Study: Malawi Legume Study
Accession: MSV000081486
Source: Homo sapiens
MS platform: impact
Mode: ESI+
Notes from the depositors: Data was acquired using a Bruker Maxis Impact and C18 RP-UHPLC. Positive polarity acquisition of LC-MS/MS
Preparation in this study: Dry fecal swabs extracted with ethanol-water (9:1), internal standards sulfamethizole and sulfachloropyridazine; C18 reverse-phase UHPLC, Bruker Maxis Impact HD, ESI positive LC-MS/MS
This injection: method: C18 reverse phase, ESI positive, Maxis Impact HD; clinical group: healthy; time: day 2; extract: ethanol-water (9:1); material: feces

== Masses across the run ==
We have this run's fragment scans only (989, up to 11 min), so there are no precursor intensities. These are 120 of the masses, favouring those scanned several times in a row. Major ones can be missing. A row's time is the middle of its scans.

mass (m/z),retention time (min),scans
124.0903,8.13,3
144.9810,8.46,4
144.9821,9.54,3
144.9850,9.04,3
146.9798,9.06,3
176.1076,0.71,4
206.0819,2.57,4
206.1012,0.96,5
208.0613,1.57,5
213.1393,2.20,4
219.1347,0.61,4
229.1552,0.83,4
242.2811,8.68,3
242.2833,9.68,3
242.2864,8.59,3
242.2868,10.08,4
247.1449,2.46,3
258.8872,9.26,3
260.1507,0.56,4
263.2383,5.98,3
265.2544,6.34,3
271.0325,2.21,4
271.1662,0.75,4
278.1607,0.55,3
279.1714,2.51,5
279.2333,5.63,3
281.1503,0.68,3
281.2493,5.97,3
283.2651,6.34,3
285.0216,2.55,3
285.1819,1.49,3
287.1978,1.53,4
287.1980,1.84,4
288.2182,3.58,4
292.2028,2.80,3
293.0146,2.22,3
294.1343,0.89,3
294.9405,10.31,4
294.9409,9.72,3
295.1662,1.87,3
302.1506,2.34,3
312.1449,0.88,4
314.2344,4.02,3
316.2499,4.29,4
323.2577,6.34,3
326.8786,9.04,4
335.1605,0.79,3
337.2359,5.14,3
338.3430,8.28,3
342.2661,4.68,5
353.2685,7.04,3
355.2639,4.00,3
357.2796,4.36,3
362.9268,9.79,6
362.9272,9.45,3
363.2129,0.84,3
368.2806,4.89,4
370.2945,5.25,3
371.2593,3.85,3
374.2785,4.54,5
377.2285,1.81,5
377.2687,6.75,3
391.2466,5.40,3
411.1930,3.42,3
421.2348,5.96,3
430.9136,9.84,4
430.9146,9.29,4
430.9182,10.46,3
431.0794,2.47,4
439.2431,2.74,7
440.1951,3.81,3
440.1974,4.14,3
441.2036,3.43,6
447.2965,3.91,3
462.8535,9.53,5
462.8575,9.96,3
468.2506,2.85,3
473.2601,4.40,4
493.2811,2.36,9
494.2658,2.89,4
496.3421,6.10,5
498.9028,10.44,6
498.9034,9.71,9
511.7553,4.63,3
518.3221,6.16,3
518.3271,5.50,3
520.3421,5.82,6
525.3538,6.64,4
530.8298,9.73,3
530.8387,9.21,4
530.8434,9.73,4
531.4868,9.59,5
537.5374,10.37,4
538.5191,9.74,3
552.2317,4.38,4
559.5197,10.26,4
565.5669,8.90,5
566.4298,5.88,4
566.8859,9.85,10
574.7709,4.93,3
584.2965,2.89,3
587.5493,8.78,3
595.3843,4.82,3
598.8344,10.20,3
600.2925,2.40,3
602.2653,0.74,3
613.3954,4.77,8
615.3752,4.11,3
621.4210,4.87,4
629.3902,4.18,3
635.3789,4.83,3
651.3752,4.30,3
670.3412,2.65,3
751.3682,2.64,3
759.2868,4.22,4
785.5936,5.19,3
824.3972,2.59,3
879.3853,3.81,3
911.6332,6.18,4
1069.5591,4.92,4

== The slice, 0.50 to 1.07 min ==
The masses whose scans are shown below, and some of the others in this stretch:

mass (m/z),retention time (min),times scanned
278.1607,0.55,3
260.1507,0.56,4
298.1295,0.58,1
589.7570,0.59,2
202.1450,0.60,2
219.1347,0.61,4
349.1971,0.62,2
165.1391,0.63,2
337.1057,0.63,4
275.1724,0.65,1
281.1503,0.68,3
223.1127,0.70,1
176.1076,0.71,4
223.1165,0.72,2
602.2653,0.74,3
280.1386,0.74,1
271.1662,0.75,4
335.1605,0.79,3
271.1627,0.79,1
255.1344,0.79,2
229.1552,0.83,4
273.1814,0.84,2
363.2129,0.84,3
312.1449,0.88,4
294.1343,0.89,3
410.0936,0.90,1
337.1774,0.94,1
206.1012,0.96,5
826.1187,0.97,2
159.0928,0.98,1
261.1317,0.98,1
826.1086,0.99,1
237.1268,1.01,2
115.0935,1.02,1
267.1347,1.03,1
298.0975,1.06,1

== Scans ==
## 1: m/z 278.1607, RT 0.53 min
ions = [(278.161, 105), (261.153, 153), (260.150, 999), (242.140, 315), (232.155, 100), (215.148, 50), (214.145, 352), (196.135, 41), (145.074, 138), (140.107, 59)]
Level 3: related to the [M+H]+ ion of a known compound, CC(C)CC(NC(C=O)C(O)C(O)C(O)CO)C(=O)O, with -O (-15.9949 Da). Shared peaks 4, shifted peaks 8. Ion C12H24NO6+, neutral C12H23NO6. The scaffold is a hypothesis.
Peak formulas, by exact mass:
  278.161 C12H24NO6+ (precursor)
  260.150 C12H22NO5+ loss of H2O
  242.140 C12H20NO4+ loss of 2 H2O
  232.155 C11H22NO4+ loss of CH2O2
  214.145 C11H20NO3+ loss of CH2O2 + H2O
  196.135 C11H18NO2+
  140.107 C8H14NO+

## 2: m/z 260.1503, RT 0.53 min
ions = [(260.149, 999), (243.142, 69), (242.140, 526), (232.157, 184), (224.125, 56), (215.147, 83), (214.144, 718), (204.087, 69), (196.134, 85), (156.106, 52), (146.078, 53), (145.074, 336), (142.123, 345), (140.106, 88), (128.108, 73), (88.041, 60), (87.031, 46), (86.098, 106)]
Comes out with scan 1, and the two masses fit one molecule, C12H23NO6, as [M+H]+ there and [M+H-H2O]+ here. So this ion is probably C12H22NO5+.
Peak formulas, by exact mass:
  260.149 C12H22NO5+ (precursor)
  242.140 C12H20NO4+ loss of H2O
  214.144 C11H20NO3+ loss of CH2O2
  204.087 C8H14NO5+ loss of C4H8
  196.134 C11H18NO2+ loss of CH2O2 + H2O
  142.123 C8H16NO+
  140.106 C8H14NO+
  128.108 C7H14NO+
  88.041 C3H6NO2+
  86.098 C5H12N+

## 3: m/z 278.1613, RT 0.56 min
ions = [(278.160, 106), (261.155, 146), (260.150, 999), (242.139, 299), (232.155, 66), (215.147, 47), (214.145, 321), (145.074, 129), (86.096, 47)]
Likely formula C12H23NO6 ([M+H]+, ion C12H24NO6+). (p = 0.99).
Peak formulas, by exact mass:
  278.160 C12H24NO6+ (precursor)
  260.150 C12H22NO5+ loss of H2O
  242.139 C12H20NO4+ loss of 2 H2O
  232.155 C11H22NO4+ loss of CH2O2
  214.145 C11H20NO3+ loss of CH2O2 + H2O
  86.096 C5H12N+

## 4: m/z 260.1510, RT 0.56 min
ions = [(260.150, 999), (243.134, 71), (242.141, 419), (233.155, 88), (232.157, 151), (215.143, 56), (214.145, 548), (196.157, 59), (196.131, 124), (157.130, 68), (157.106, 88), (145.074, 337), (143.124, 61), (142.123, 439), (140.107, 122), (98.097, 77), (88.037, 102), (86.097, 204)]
Appears at about the same time as scan 1, and the two masses fit one molecule, C12H23NO6, as [M+H]+ there and [M+H-H2O]+ here. The ion is then C12H22NO5+.
Peak formulas, by exact mass:
  260.150 C12H22NO5+ (precursor)
  214.145 C11H20NO3+ loss of CH2O2
  142.123 C8H16NO+
  140.107 C8H14NO+
  98.097 C6H12N+
  86.097 C5H12N+

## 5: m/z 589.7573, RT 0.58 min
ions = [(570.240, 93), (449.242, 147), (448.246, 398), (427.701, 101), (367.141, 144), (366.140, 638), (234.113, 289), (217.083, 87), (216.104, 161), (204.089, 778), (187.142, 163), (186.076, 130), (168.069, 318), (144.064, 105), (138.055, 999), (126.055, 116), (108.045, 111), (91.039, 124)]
Precursor loses C6H10O5 to 427.701. Small ions: 91.039 C3H7O3+.

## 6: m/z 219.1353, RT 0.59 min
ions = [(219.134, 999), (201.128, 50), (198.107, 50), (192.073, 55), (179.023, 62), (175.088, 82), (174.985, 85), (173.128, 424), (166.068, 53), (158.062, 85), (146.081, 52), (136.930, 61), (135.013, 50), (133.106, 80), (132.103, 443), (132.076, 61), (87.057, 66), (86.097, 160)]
[M+H]+ of C9H18N2O4; probably Serylleucine, CC(C)CC(NC(=O)C(N)CO)C(=O)O or a near isomer. (p = 0.75).
Peak formulas, by exact mass:
  219.134 C9H19N2O4+ (precursor)
  173.128 C8H17N2O2+ loss of CH2O2
  146.081 C6H12NO3+ loss of C3H7NO
  132.103 C6H14NO2+ loss of C3H5NO2
  86.097 C5H12N+
Candidates for C9H18N2O4 [M+H]+, with the chance of each:
  0.43 Serylleucine, CC(C)CC(NC(=O)C(N)CO)C(=O)O
  0.04 Ser-Ile, CCC(C)C(NC(=O)C(N)CO)C(=O)O
  0.03 CC(C)CC(NC(=O)C(O)CN)C(=O)O
  0.50 none of these

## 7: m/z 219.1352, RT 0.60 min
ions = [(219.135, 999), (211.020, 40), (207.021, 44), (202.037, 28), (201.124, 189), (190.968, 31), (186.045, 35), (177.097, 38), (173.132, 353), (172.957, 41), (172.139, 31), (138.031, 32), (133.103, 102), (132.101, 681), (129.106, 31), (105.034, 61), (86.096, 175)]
[M+H]+ of C9H18N2O4; a weak lead is Serylleucine, CC(C)CC(NC(=O)C(N)CO)C(=O)O or something close to it. (p = 0.54). Likely class: Carboxylic acids and derivatives. A better scan would help confirm this.
Peak formulas, by exact mass:
  219.135 C9H19N2O4+ (precursor)
  201.124 C9H17N2O3+ loss of H2O
  132.101 C6H14NO2+ loss of C3H5NO2
  105.034 C7H5O+
  86.096 C5H12N+

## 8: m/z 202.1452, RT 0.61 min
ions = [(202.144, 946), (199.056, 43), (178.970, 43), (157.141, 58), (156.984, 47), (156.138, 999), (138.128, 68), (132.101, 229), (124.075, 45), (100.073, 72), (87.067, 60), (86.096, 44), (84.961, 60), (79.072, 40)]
Likely formula C10H19NO3 ([M+H]+, ion C10H20NO3+). (p = 0.81). Likely class: Carboxylic acids and derivatives.
Peak formulas, by exact mass:
  202.144 C10H20NO3+ (precursor)
  156.138 C9H18NO+ loss of CH2O2
  138.128 C9H16N+ loss of CH2O2 + H2O
  132.101 C6H14NO2+ loss of C4H6O
  124.075 C7H10NO+
  86.096 C5H12N+

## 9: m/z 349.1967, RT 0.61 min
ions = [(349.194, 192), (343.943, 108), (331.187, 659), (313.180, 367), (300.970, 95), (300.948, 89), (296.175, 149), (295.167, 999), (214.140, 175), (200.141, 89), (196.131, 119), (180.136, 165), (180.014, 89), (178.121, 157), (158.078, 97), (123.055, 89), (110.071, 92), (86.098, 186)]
Precursor loses H2O to 331.187.

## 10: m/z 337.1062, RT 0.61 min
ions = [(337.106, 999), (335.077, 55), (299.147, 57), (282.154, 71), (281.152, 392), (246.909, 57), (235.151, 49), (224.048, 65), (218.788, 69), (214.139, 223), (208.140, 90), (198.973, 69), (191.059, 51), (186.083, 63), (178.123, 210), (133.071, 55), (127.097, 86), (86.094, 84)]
Ion formula C18H18NaO5+; adduct and structure open. This ion alone may not settle the call.

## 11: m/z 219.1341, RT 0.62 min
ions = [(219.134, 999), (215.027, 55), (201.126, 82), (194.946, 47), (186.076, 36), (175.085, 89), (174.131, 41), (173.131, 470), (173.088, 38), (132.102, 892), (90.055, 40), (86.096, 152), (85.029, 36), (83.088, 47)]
[M+H]+ of C9H18N2O4; a weak lead is Serylleucine, CC(C)CC(NC(=O)C(N)CO)C(=O)O or something close to it. (p = 0.55). Likely class: Carboxylic acids and derivatives.
Peak formulas, by exact mass:
  219.134 C9H19N2O4+ (precursor)
  132.102 C6H14NO2+ loss of C3H5NO2
  90.055 C3H8NO2+
  86.096 C5H12N+
  85.029 C4H5O2+

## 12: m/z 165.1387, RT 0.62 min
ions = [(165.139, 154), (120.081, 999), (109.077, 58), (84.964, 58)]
Likely formula C10H16N2 ([M+H]+, ion C10H17N2+). (p = 0.97).
Peak formulas, by exact mass:
  165.139 C10H17N2+ (precursor)
  120.081 C8H10N+ loss of C2H7N
  109.077 C6H9N2+ loss of C4H8

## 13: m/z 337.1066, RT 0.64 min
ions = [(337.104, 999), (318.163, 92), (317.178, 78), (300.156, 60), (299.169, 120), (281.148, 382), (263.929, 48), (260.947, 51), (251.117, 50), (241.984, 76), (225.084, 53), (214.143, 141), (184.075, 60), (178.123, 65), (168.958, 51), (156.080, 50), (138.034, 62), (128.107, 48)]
Best ion formula, uncertain: C18H18NaO5+. This ion alone may not settle the call.

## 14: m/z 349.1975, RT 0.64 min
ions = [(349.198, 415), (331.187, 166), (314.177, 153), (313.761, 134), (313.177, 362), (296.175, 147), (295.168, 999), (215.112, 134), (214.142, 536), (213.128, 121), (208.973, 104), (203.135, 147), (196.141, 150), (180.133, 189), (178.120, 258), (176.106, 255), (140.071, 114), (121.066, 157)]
Best ion formula, uncertain: C18H30NaO5+. The call may need more than this one scan. (p = 0.52).
Peak formulas, by exact mass:
  349.198 C18H30NaO5+ (precursor)
  331.187 C18H28NaO4+ loss of H2O
  213.128 C15H17O+
  121.066 C8H9O+

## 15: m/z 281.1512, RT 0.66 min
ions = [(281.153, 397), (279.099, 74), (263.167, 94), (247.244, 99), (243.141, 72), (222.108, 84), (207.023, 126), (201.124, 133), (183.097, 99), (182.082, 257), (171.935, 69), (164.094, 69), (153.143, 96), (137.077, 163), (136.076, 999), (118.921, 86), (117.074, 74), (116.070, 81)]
[M+H]+ of C14H20N2O4; a weak lead is Tyrosyl-Valine, CC(C)C(NC(=O)C(N)Cc1ccc(O)cc1)C(=O)O or something close to it. (p = 0.53). Likely class: Carboxylic acids and derivatives. A better scan would help confirm this.
Peak formulas, by exact mass:
  281.153 C14H21N2O4+ (precursor)
  201.124 C9H17N2O3+ loss of C5H4O
  182.082 C9H12NO3+ loss of C5H9NO
  136.076 C8H10NO+
  116.070 C5H10NO2+
Candidates for C14H20N2O4 [M+H]+, with the chance of each:
  0.17 Tyrosyl-Valine, CC(C)C(NC(=O)C(N)Cc1ccc(O)cc1)C(=O)O
  0.05 Val-Tyr, CC(C)C(N)C(=O)NC(Cc1ccc(O)cc1)C(=O)O
  0.78 none of these

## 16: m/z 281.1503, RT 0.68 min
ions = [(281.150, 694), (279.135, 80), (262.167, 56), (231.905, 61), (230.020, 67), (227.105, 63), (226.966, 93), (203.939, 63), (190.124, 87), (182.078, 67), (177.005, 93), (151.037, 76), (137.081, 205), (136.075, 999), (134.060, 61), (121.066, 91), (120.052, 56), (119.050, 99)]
Likely formula C14H20N2O4 ([M+H]+, ion C14H21N2O4+). (p = 0.83). Likely class: Carboxylic acids and derivatives.
Peak formulas, by exact mass:
  281.150 C14H21N2O4+ (precursor)
  136.075 C8H10NO+
  134.060 C8H8NO+
  119.050 C8H7O+
Candidates for C14H20N2O4 [M+H]+, with the chance of each:
  0.07 Tyrosyl-Valine, CC(C)C(NC(=O)C(N)Cc1ccc(O)cc1)C(=O)O
  0.04 CCCC(NC(=O)C(N)Cc1ccc(O)cc1)C(=O)O (in silico)
  0.89 none of these

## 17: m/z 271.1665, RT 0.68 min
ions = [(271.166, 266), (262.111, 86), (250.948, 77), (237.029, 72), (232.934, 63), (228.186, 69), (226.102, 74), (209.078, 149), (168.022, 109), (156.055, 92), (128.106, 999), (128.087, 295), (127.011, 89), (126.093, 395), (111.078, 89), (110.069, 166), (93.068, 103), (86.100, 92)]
Likely formula C13H22N2O4 ([M+H]+, ion C13H23N2O4+). A better scan would help confirm this. (p = 0.75).
Peak formulas, by exact mass:
  271.166 C13H23N2O4+ (precursor)
  128.106 C7H14NO+
  126.093 C7H12NO+

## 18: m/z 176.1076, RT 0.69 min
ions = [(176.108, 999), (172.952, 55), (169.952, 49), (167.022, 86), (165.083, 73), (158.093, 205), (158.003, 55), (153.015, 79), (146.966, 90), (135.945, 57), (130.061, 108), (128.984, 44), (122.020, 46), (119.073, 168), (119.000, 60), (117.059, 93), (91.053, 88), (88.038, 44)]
Likely formula C11H13NO ([M+H]+, ion C11H14NO+).

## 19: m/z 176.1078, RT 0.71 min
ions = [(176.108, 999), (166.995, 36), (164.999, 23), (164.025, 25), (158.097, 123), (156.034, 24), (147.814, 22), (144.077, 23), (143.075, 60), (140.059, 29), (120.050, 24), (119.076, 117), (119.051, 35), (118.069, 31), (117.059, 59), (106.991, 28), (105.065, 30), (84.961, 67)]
Best ion formula, uncertain: C11H14NO+.

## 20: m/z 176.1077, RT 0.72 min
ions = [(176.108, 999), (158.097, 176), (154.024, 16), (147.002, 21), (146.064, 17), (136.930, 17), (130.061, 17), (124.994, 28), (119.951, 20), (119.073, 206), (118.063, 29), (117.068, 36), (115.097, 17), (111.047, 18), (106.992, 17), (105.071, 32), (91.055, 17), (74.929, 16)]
Likely formula C11H13NO ([M+H]+, ion C11H14NO+). (p = 0.94).
Peak formulas, by exact mass:
  176.108 C11H14NO+ (precursor)
  158.097 C11H12N+ loss of H2O
  105.071 C8H9+ loss of C3H5NO
  91.055 C7H7+ loss of C4H7NO

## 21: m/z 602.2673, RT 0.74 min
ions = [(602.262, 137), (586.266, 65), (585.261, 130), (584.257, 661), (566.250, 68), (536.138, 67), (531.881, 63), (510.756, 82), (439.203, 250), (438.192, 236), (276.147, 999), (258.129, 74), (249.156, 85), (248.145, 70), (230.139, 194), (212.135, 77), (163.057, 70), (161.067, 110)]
Ion formula C24H44NO16+; adduct and structure open. A better scan would help confirm this.

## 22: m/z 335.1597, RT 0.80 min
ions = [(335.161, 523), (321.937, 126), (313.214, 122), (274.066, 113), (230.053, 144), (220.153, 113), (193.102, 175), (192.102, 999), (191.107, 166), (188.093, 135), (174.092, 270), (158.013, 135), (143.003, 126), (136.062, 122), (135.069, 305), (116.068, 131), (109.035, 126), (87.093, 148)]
Not annotated.

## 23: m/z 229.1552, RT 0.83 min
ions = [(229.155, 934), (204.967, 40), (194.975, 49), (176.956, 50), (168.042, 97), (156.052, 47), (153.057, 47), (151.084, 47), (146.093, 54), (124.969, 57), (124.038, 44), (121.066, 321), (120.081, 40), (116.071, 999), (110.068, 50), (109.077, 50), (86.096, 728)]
Likely formula C11H20N2O3 ([M+H]+, ion C11H21N2O3+). (p = 0.94). Likely class: Carboxylic acids and derivatives.
Peak formulas, by exact mass:
  229.155 C11H21N2O3+ (precursor)
  120.081 C8H10N+
  116.071 C5H10NO2+
  109.077 C6H9N2+
  86.096 C5H12N+
Candidates for C11H20N2O3 [M+H]+, with the chance of each:
  0.13 H-Ile-Pro-OH, CCC(C)C(N)C(=O)N1CCCC1C(=O)O
  0.11 Leucylproline, CC(C)CC(N)C(=O)N1CCCC1C(=O)O
  0.76 none of these

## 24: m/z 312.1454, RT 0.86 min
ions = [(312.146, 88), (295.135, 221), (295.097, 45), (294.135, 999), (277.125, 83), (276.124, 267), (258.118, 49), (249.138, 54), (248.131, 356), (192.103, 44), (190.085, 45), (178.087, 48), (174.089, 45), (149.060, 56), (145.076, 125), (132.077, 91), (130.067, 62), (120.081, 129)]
Likely formula C15H21NO6 ([M+H]+, ion C15H22NO6+). (p = 0.96).
Peak formulas, by exact mass:
  312.146 C15H22NO6+ (precursor)
  294.135 C15H20NO5+ loss of H2O
  276.124 C15H18NO4+ loss of 2 H2O
  192.103 C11H14NO2+
  178.087 C10H12NO2+
  149.060 C9H9O2+
  120.081 C8H10N+
Candidates for C15H21NO6 [M+H]+, with the chance of each:
  0.14 CC1OC(O)(CNC(Cc2ccccc2)C(=O)O)C(O)C1O (in silico)
  0.03 CC1OC(O)C(NC(Cc2ccccc2)C(=O)O)C(O)C1O (in silico)
  0.83 none of these

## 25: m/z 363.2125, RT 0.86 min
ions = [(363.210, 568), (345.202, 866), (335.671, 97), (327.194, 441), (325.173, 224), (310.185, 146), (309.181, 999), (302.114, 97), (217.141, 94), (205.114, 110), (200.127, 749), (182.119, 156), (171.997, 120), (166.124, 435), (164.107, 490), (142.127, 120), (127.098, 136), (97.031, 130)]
Likely formula C16H30N2O7 ([M+H]+, ion C16H31N2O7+). A better scan would help confirm this. (p = 0.76).
Peak formulas, by exact mass:
  363.210 C16H31N2O7+ (precursor)
  345.202 C16H29N2O6+ loss of H2O
  327.194 C16H27N2O5+ loss of 2 H2O
  309.181 C16H25N2O4+ loss of 3 H2O
  200.127 C10H18NO3+
  182.119 C10H16NO2+
  166.124 C10H16NO+
  164.107 C10H14NO+

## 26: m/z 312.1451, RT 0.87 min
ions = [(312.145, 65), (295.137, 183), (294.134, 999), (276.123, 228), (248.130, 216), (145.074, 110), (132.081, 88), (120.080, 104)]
Likely formula C15H21NO6 ([M+H]+, ion C15H22NO6+). (p = 0.99).
Peak formulas, by exact mass:
  312.145 C15H22NO6+ (precursor)
  294.134 C15H20NO5+ loss of H2O
  276.123 C15H18NO4+ loss of 2 H2O
  248.130 C14H18NO3+ loss of CH2O2 + H2O
  132.081 C9H10N+
  120.080 C8H10N+
Candidates for C15H21NO6 [M+H]+, with the chance of each:
  0.14 CC1OC(O)(CNC(Cc2ccccc2)C(=O)O)C(O)C1O (in silico)
  0.03 CC1OC(O)C(NC(Cc2ccccc2)C(=O)O)C(O)C1O (in silico)
  0.83 none of these

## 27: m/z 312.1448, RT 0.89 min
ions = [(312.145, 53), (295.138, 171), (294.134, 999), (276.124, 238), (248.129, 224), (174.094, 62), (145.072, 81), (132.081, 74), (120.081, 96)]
Likely formula C15H21NO6 ([M+H]+, ion C15H22NO6+). (p = 0.98).
Peak formulas, by exact mass:
  312.145 C15H22NO6+ (precursor)
  294.134 C15H20NO5+ loss of H2O
  276.124 C15H18NO4+ loss of 2 H2O
  248.129 C14H18NO3+ loss of CH2O2 + H2O
  132.081 C9H10N+
  120.081 C8H10N+
Candidates for C15H21NO6 [M+H]+, with the chance of each:
  0.13 CC1OC(O)(CNC(Cc2ccccc2)C(=O)O)C(O)C1O (in silico)
  0.87 none of these

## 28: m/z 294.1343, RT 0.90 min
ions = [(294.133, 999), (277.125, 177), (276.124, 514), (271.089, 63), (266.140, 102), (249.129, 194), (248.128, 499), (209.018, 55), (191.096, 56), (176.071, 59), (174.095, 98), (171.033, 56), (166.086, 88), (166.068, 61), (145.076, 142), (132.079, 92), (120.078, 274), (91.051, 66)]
Appears at about the same time as scan 24, and together they fit one molecule, C15H21NO6, as [M+H]+ there and [M+H-H2O]+ here. That would make the ion C15H20NO5+.
Peak formulas, by exact mass:
  294.133 C15H20NO5+ (precursor)
  276.124 C15H18NO4+ loss of H2O
  266.140 C14H20NO4+ loss of CO
  248.128 C14H18NO3+ loss of CH2O2
  176.071 C10H10NO2+
  166.086 C9H12NO2+

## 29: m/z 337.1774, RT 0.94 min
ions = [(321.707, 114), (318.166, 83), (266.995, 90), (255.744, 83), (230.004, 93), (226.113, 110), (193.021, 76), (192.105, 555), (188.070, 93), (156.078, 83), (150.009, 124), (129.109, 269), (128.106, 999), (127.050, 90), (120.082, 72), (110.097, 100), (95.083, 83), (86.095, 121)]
Small ions: 120.082 C8H10N+, 110.097 C7H12N+.

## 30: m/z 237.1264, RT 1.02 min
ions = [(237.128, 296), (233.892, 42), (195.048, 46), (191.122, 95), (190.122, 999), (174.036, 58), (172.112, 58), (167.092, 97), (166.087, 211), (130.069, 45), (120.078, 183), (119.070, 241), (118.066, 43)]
Small ions: 119.070 C5H11O3+.

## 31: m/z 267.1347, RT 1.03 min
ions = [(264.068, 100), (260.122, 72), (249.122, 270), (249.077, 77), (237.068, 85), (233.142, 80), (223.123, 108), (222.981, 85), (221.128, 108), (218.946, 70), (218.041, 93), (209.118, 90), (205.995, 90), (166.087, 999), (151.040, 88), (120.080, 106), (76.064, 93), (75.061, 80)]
Likely formula C13H18N2O4 ([M+H]+, ion C13H19N2O4+). (p = 0.76).
Peak formulas, by exact mass:
  249.122 C13H17N2O3+ loss of H2O
  221.128 C12H17N2O2+ loss of CH2O2
  209.118 C12H17O3+ loss of CH2N2O
  166.087 C9H12NO2+
  151.040 C8H7O3+
  120.080 C8H10N+
Candidates for C13H18N2O4 [M+H]+, with the chance of each:
  0.32 H-Thr-Phe-OH, CC(O)C(N)C(=O)NC(Cc1ccccc1)C(=O)O
  0.68 none of these

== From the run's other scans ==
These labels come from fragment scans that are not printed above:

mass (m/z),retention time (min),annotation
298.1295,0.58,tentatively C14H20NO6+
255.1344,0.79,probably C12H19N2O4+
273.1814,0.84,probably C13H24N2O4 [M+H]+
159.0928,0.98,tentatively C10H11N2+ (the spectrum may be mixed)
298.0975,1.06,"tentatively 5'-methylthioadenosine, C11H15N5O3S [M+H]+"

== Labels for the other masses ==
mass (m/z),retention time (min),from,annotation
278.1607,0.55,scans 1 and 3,probably C12H23NO6 [M+H]+
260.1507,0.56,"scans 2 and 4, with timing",probably [M+H-H2O]+ of the molecule that gives 278.1607 (C12H23NO6)
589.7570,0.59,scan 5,unknown
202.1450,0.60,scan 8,probably C10H19NO3 [M+H]+
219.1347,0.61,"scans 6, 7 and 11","likely Serylleucine or an isomer, C9H18N2O4 [M+H]+"
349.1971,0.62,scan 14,tentatively C18H30NaO5+
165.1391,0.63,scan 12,probably C10H16N2 [M+H]+
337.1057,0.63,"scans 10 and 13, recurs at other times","probably C18H18NaO5+ (perhaps background, or a peak's tail)"
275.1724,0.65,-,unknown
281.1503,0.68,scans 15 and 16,"tentatively Tyrosyl-Valine or an isomer, C14H20N2O4 [M+H]+"
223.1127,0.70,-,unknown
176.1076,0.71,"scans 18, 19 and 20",probably C11H13NO [M+H]+
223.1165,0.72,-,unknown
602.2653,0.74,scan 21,probably C24H44NO16+
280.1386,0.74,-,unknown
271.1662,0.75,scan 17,probably C13H22N2O4 [M+H]+
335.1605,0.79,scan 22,unknown
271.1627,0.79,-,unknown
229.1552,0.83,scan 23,probably C11H20N2O3 [M+H]+
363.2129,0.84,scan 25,probably C16H30N2O7 [M+H]+
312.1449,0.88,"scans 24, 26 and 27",probably C15H21NO6 [M+H]+
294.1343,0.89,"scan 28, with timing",probably [M+H-H2O]+ of the molecule that gives 312.1449 (C15H21NO6)
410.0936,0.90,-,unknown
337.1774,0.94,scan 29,unknown
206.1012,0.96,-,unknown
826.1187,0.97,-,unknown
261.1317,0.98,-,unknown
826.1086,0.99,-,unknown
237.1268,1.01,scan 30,unknown
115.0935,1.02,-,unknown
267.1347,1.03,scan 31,probably C13H18N2O4 [M+H]+

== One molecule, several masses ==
- At 0.55 min, 2 masses probably come from one molecule, C12H23NO6: 278.1607 [M+H]+ and 260.1507 [M+H-H2O]+.
- At 0.88 min, 2 masses probably come from one molecule, C15H21NO6: 312.1449 [M+H]+ and 294.1343 [M+H-H2O]+.